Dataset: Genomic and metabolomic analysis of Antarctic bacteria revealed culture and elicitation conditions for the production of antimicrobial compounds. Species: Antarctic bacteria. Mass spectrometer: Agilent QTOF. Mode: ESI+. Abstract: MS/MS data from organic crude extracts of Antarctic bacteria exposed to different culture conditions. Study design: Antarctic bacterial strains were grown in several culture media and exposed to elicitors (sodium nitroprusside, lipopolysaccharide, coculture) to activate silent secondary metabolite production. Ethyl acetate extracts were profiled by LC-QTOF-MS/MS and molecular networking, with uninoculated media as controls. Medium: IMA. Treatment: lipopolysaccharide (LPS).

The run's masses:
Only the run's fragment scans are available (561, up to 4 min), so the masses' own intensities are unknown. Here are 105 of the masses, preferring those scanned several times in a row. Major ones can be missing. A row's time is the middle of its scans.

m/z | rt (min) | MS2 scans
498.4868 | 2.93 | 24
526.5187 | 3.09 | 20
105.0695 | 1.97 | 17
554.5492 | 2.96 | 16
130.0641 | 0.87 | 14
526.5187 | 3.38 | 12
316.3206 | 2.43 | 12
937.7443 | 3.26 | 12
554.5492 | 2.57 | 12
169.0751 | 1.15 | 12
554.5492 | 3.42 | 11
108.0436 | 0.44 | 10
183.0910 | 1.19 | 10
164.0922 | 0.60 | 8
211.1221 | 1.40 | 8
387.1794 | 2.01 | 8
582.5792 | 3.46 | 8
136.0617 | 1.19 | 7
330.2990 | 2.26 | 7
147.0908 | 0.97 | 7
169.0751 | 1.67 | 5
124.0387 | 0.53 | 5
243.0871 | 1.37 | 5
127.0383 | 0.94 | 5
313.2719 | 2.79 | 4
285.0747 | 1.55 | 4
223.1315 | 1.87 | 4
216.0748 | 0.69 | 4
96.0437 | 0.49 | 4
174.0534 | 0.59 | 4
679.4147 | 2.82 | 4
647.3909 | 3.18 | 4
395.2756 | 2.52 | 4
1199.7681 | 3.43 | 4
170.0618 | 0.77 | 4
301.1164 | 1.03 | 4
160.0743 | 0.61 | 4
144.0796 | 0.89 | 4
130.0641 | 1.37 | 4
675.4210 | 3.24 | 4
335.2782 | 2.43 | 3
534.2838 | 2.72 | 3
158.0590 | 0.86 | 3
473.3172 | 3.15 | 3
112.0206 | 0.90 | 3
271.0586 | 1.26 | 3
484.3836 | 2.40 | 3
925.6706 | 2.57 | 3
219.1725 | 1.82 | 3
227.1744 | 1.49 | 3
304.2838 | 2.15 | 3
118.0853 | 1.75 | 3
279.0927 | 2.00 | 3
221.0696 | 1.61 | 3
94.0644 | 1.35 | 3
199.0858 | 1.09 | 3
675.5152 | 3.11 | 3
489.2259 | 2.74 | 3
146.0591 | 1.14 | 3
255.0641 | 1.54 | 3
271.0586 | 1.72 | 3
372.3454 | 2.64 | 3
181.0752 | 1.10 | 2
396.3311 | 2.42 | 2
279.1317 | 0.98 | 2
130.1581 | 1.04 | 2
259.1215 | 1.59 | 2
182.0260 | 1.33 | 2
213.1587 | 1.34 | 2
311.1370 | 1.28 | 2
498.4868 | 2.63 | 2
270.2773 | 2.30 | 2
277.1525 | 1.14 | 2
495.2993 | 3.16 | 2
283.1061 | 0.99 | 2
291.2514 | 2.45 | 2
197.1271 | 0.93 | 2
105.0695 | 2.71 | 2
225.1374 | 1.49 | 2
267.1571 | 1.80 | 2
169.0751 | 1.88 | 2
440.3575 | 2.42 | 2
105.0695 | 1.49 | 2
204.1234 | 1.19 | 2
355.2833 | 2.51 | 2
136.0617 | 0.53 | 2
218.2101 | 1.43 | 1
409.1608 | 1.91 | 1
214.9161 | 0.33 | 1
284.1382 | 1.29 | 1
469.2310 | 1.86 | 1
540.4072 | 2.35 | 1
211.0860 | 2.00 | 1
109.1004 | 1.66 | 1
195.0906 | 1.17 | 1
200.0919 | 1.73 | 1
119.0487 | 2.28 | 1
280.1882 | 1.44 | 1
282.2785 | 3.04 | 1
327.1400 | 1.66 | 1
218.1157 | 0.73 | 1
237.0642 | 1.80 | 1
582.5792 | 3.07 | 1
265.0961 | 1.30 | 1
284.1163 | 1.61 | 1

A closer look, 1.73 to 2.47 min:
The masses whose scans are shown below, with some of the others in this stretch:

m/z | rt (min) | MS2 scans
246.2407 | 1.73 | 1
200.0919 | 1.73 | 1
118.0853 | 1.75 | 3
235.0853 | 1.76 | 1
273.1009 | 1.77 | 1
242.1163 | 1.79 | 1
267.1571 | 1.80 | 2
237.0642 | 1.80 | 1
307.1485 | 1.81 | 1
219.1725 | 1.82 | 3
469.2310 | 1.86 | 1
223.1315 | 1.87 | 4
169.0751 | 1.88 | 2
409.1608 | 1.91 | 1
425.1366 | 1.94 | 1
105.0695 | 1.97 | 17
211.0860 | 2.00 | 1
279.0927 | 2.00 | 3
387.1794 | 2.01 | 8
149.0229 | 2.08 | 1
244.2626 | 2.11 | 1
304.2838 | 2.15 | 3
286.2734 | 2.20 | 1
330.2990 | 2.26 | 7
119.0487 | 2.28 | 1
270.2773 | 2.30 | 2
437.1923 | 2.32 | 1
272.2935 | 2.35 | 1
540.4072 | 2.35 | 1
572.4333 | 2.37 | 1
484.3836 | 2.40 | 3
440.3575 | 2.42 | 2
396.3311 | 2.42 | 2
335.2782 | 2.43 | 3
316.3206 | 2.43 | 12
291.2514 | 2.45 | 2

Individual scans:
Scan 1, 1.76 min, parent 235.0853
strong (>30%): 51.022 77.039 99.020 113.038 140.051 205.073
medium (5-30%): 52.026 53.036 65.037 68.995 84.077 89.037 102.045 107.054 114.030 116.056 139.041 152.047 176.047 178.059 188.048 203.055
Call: Ion formula C15H11N2O+; adduct and structure open. This scan alone may not settle the call. Much of the strong signal is not assigned to this ion.

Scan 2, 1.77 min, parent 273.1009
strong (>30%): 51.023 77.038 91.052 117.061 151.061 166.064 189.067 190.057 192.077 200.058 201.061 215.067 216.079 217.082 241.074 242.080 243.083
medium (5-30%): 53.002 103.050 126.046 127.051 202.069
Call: Losses from the precursor: CH4O to 241.074.

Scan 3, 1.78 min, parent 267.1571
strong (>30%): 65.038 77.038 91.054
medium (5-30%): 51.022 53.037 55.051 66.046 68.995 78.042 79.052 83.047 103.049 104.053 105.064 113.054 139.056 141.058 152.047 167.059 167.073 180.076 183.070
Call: Fragments: 91.054 C7H7+, 83.047 C5H7O+, 77.038 C6H5+, 65.038 C5H5+. Tentative composition C15H23O4+. (p = 0.57)

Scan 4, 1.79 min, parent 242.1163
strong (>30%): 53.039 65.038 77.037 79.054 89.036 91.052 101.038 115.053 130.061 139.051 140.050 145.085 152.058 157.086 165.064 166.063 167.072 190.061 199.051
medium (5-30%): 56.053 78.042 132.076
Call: Peaks explained: 115.053 C9H7+, 101.038 C8H5+, 77.037 C6H5+, 65.038 C5H5+. Tentative composition C15H16NO2+. Much of the strong signal is not assigned to this ion.

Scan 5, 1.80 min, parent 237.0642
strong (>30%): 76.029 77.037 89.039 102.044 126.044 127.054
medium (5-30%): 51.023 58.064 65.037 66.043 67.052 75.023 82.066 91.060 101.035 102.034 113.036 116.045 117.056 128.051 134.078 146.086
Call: Fragments with one fitting formula: 127.054 C10H7+, 102.034 C7H4N+, 89.039 C7H5+, 58.064 C3H8N+, 51.023 C4H3+.

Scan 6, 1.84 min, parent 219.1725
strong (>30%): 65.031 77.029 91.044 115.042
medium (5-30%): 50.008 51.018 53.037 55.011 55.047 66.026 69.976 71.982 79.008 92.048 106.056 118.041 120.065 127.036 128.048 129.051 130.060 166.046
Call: Tentative composition C15H23O+. This scan alone may not settle the call. Much of the strong signal is not assigned to this ion.

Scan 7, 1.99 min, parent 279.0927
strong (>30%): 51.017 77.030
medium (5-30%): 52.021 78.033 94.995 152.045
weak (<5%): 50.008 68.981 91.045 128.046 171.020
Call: Tentative composition C18H16OP+. This scan alone may not settle the call. Much of the strong signal is not assigned to this ion.

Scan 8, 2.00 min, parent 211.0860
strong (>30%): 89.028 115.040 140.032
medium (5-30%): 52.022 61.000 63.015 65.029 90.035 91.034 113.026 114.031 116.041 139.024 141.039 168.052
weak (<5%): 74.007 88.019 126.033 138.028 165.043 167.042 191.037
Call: Tentative composition C13H11N2O+. This scan alone may not settle the call. Much of the strong signal is not assigned to this ion.

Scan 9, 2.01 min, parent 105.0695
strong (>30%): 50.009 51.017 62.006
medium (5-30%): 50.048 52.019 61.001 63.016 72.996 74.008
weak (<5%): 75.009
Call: Ion formula C8H9+; adduct and structure open. Much of the strong signal is not assigned to this ion.

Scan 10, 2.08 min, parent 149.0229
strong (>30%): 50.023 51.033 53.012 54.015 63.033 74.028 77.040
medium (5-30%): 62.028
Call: Tentative composition C8H5O3+. Much of the strong signal is not assigned to this ion.

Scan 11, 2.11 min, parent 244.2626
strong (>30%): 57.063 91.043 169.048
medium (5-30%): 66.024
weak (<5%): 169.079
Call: Tentative composition C15H34NO+. Much of the strong signal is not assigned to this ion.

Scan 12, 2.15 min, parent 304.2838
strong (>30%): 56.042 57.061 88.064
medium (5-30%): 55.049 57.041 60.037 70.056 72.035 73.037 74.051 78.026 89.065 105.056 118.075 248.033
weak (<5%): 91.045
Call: Tentative composition C17H38NO3+. Another ion of the same compound would help confirm this. Much of the strong signal is not assigned to this ion.

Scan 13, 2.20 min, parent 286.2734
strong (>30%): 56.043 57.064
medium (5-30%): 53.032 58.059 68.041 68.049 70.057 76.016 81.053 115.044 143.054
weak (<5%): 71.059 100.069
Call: Tentative composition C17H36NO2+. Much of the strong signal is not assigned to this ion.

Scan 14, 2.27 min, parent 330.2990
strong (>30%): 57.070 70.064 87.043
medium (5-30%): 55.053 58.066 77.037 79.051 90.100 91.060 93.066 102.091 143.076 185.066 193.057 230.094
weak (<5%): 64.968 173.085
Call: Fragment formulas: 87.043 C4H7O2+, 70.064 C4H8N+. C19H40NO3+; most likely C19H39NO3 as [M+H]+. No structure assigned. (p = 0.70)

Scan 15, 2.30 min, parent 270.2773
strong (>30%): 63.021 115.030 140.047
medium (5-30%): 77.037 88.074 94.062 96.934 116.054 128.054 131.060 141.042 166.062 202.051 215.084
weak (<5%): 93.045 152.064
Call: Tentative composition C17H36NO+. This scan alone may not settle the call. Much of the strong signal is not assigned to this ion.

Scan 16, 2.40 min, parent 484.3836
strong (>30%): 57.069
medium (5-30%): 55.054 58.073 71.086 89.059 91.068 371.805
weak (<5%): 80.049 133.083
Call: C24H54NO8+; most likely C24H50O8 as [M+NH4]+. No structure assigned. (p = 0.90). Class: Organooxygen compounds.
Chance of each structure for C24H50O8 [M+NH4]+: 50% CCCCCCCCCCOCCOCCOCCOCCOCCOCCOCCO | 5% CC(C)CCCCCCCOCCOCCOCCOCCOCCOCCOCCO | 4% CCCCCCCCOCCOCCOCCOCCOCCOCCOCCOCC | 41% other

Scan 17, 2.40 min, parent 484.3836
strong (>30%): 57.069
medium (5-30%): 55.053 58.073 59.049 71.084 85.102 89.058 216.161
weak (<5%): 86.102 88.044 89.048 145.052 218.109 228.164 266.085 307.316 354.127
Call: C24H54NO8+; most likely C24H50O8 as [M+NH4]+. No structure assigned. (p = 0.89). Class: Organooxygen compounds.
Chance of each structure for C24H50O8 [M+NH4]+: 50% CCCCCCCCCCOCCOCCOCCOCCOCCOCCOCCO | 5% CC(C)CCCCCCCOCCOCCOCCOCCOCCOCCOCCO | 4% CCCCCCCCOCCOCCOCCOCCOCCOCCOCCOCC | 41% other

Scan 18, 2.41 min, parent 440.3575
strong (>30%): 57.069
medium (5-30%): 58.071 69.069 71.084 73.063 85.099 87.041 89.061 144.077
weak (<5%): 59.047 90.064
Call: Fragments: 85.099 C6H13+, 71.084 C5H11+, 57.069 C4H9+. C22H50NO7+; most likely C22H46O7 as [M+NH4]+. No structure assigned. (p = 0.82). Class: Organooxygen compounds.
Chance of each structure for C22H46O7 [M+NH4]+: 50% CCCCCCCCCCOCCOCCOCCOCCOCCOCCO | 50% other

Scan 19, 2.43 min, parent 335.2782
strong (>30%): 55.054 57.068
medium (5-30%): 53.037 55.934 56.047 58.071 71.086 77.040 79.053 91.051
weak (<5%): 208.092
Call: Tentative composition C18H39O5+. (p = 0.72).
Chance of each structure for C18H38O5 [M+H]+: 24% 2-[2-[2-(2-decoxyethoxy)ethoxy]ethoxy]ethanol, CCCCCCCCCCOCCOCCOCCOCCO | 4% 2-[2-[2-[2-(8-methylnonoxy)ethoxy]ethoxy]ethoxy]ethanol, CC(C)CCCCCCCOCCOCCOCCOCCO | 3% 2-[2-[2-[2-(3-methylnonoxy)ethoxy]ethoxy]ethoxy]ethanol, CCCCCCC(C)CCOCCOCCOCCOCCO | 69% other

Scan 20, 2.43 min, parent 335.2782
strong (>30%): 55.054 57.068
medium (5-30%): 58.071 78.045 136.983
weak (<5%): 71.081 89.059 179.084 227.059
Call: Peaks explained: 57.068 C4H9+, 55.054 C4H7+. Tentative composition C18H39O5+. (p = 0.72).
Chance of each structure for C18H38O5 [M+H]+: 25% 2-[2-[2-(2-decoxyethoxy)ethoxy]ethoxy]ethanol, CCCCCCCCCCOCCOCCOCCOCCO | 4% 2-[2-[2-[2-(8-methylnonoxy)ethoxy]ethoxy]ethoxy]ethanol, CC(C)CCCCCCCOCCOCCOCCOCCO | 3% 2-[2-[2-[2-(3-methylnonoxy)ethoxy]ethoxy]ethoxy]ethanol, CCCCCCC(C)CCOCCOCCOCCOCCO | 68% other

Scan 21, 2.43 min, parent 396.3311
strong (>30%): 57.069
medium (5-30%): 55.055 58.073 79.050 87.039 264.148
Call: C20H46NO6+; most likely C20H42O6 as [M+NH4]+. No structure assigned. (p = 0.71). Class: Organooxygen compounds. This scan alone may not settle the call.
Chance of each structure for C20H42O6 [M+NH4]+: 24% 2-[2-[2-[2-(2-decoxyethoxy)ethoxy]ethoxy]ethoxy]ethanol, CCCCCCCCCCOCCOCCOCCOCCOCCO | 4% CCCCCCC(C)CCOCCOCCOCCOCCOCCO | 72% other

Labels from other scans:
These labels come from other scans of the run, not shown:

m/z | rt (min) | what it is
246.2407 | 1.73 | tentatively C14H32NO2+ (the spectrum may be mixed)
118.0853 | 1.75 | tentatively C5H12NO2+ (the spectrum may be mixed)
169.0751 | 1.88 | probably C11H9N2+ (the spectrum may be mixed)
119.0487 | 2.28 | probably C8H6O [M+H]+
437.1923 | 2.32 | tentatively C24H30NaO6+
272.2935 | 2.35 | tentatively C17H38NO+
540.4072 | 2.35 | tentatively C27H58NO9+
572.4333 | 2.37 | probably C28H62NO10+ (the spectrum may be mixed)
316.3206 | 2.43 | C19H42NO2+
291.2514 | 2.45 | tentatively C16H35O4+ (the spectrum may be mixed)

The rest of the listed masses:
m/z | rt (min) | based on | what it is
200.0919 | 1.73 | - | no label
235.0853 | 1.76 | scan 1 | probably C15H11N2O+ (the spectrum may be mixed)
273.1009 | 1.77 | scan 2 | no label
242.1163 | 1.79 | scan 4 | tentatively C15H16NO2+ (the spectrum may be mixed)
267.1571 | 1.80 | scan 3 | tentatively C15H23O4+
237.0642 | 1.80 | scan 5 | no label
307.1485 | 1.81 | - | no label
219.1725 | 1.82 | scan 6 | tentatively C15H23O+ (the spectrum may be mixed)
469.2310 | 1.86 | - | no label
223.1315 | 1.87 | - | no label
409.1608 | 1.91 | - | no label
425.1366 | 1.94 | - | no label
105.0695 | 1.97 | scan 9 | probably C8H9+ (the spectrum may be mixed)
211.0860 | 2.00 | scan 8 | tentatively C13H11N2O+ (the spectrum may be mixed)
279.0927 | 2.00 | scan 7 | tentatively C18H16OP+ (the spectrum may be mixed)
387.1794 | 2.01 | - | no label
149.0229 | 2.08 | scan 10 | tentatively C8H5O3+ (the spectrum may be mixed)
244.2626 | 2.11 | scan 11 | tentatively C15H34NO+ (the spectrum may be mixed)
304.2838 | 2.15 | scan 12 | tentatively C17H38NO3+ (the spectrum may be mixed)
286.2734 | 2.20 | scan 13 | tentatively C17H36NO2+ (the spectrum may be mixed)
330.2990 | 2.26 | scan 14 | probably C19H39NO3 [M+H]+
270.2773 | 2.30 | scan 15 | tentatively C17H36NO+ (the spectrum may be mixed)
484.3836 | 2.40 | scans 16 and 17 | probably C24H50O8 [M+NH4]+
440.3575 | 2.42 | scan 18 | probably C22H46O7 [M+NH4]+
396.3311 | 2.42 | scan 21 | probably C20H42O6 [M+NH4]+
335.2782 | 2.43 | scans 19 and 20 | tentatively C18H39O5+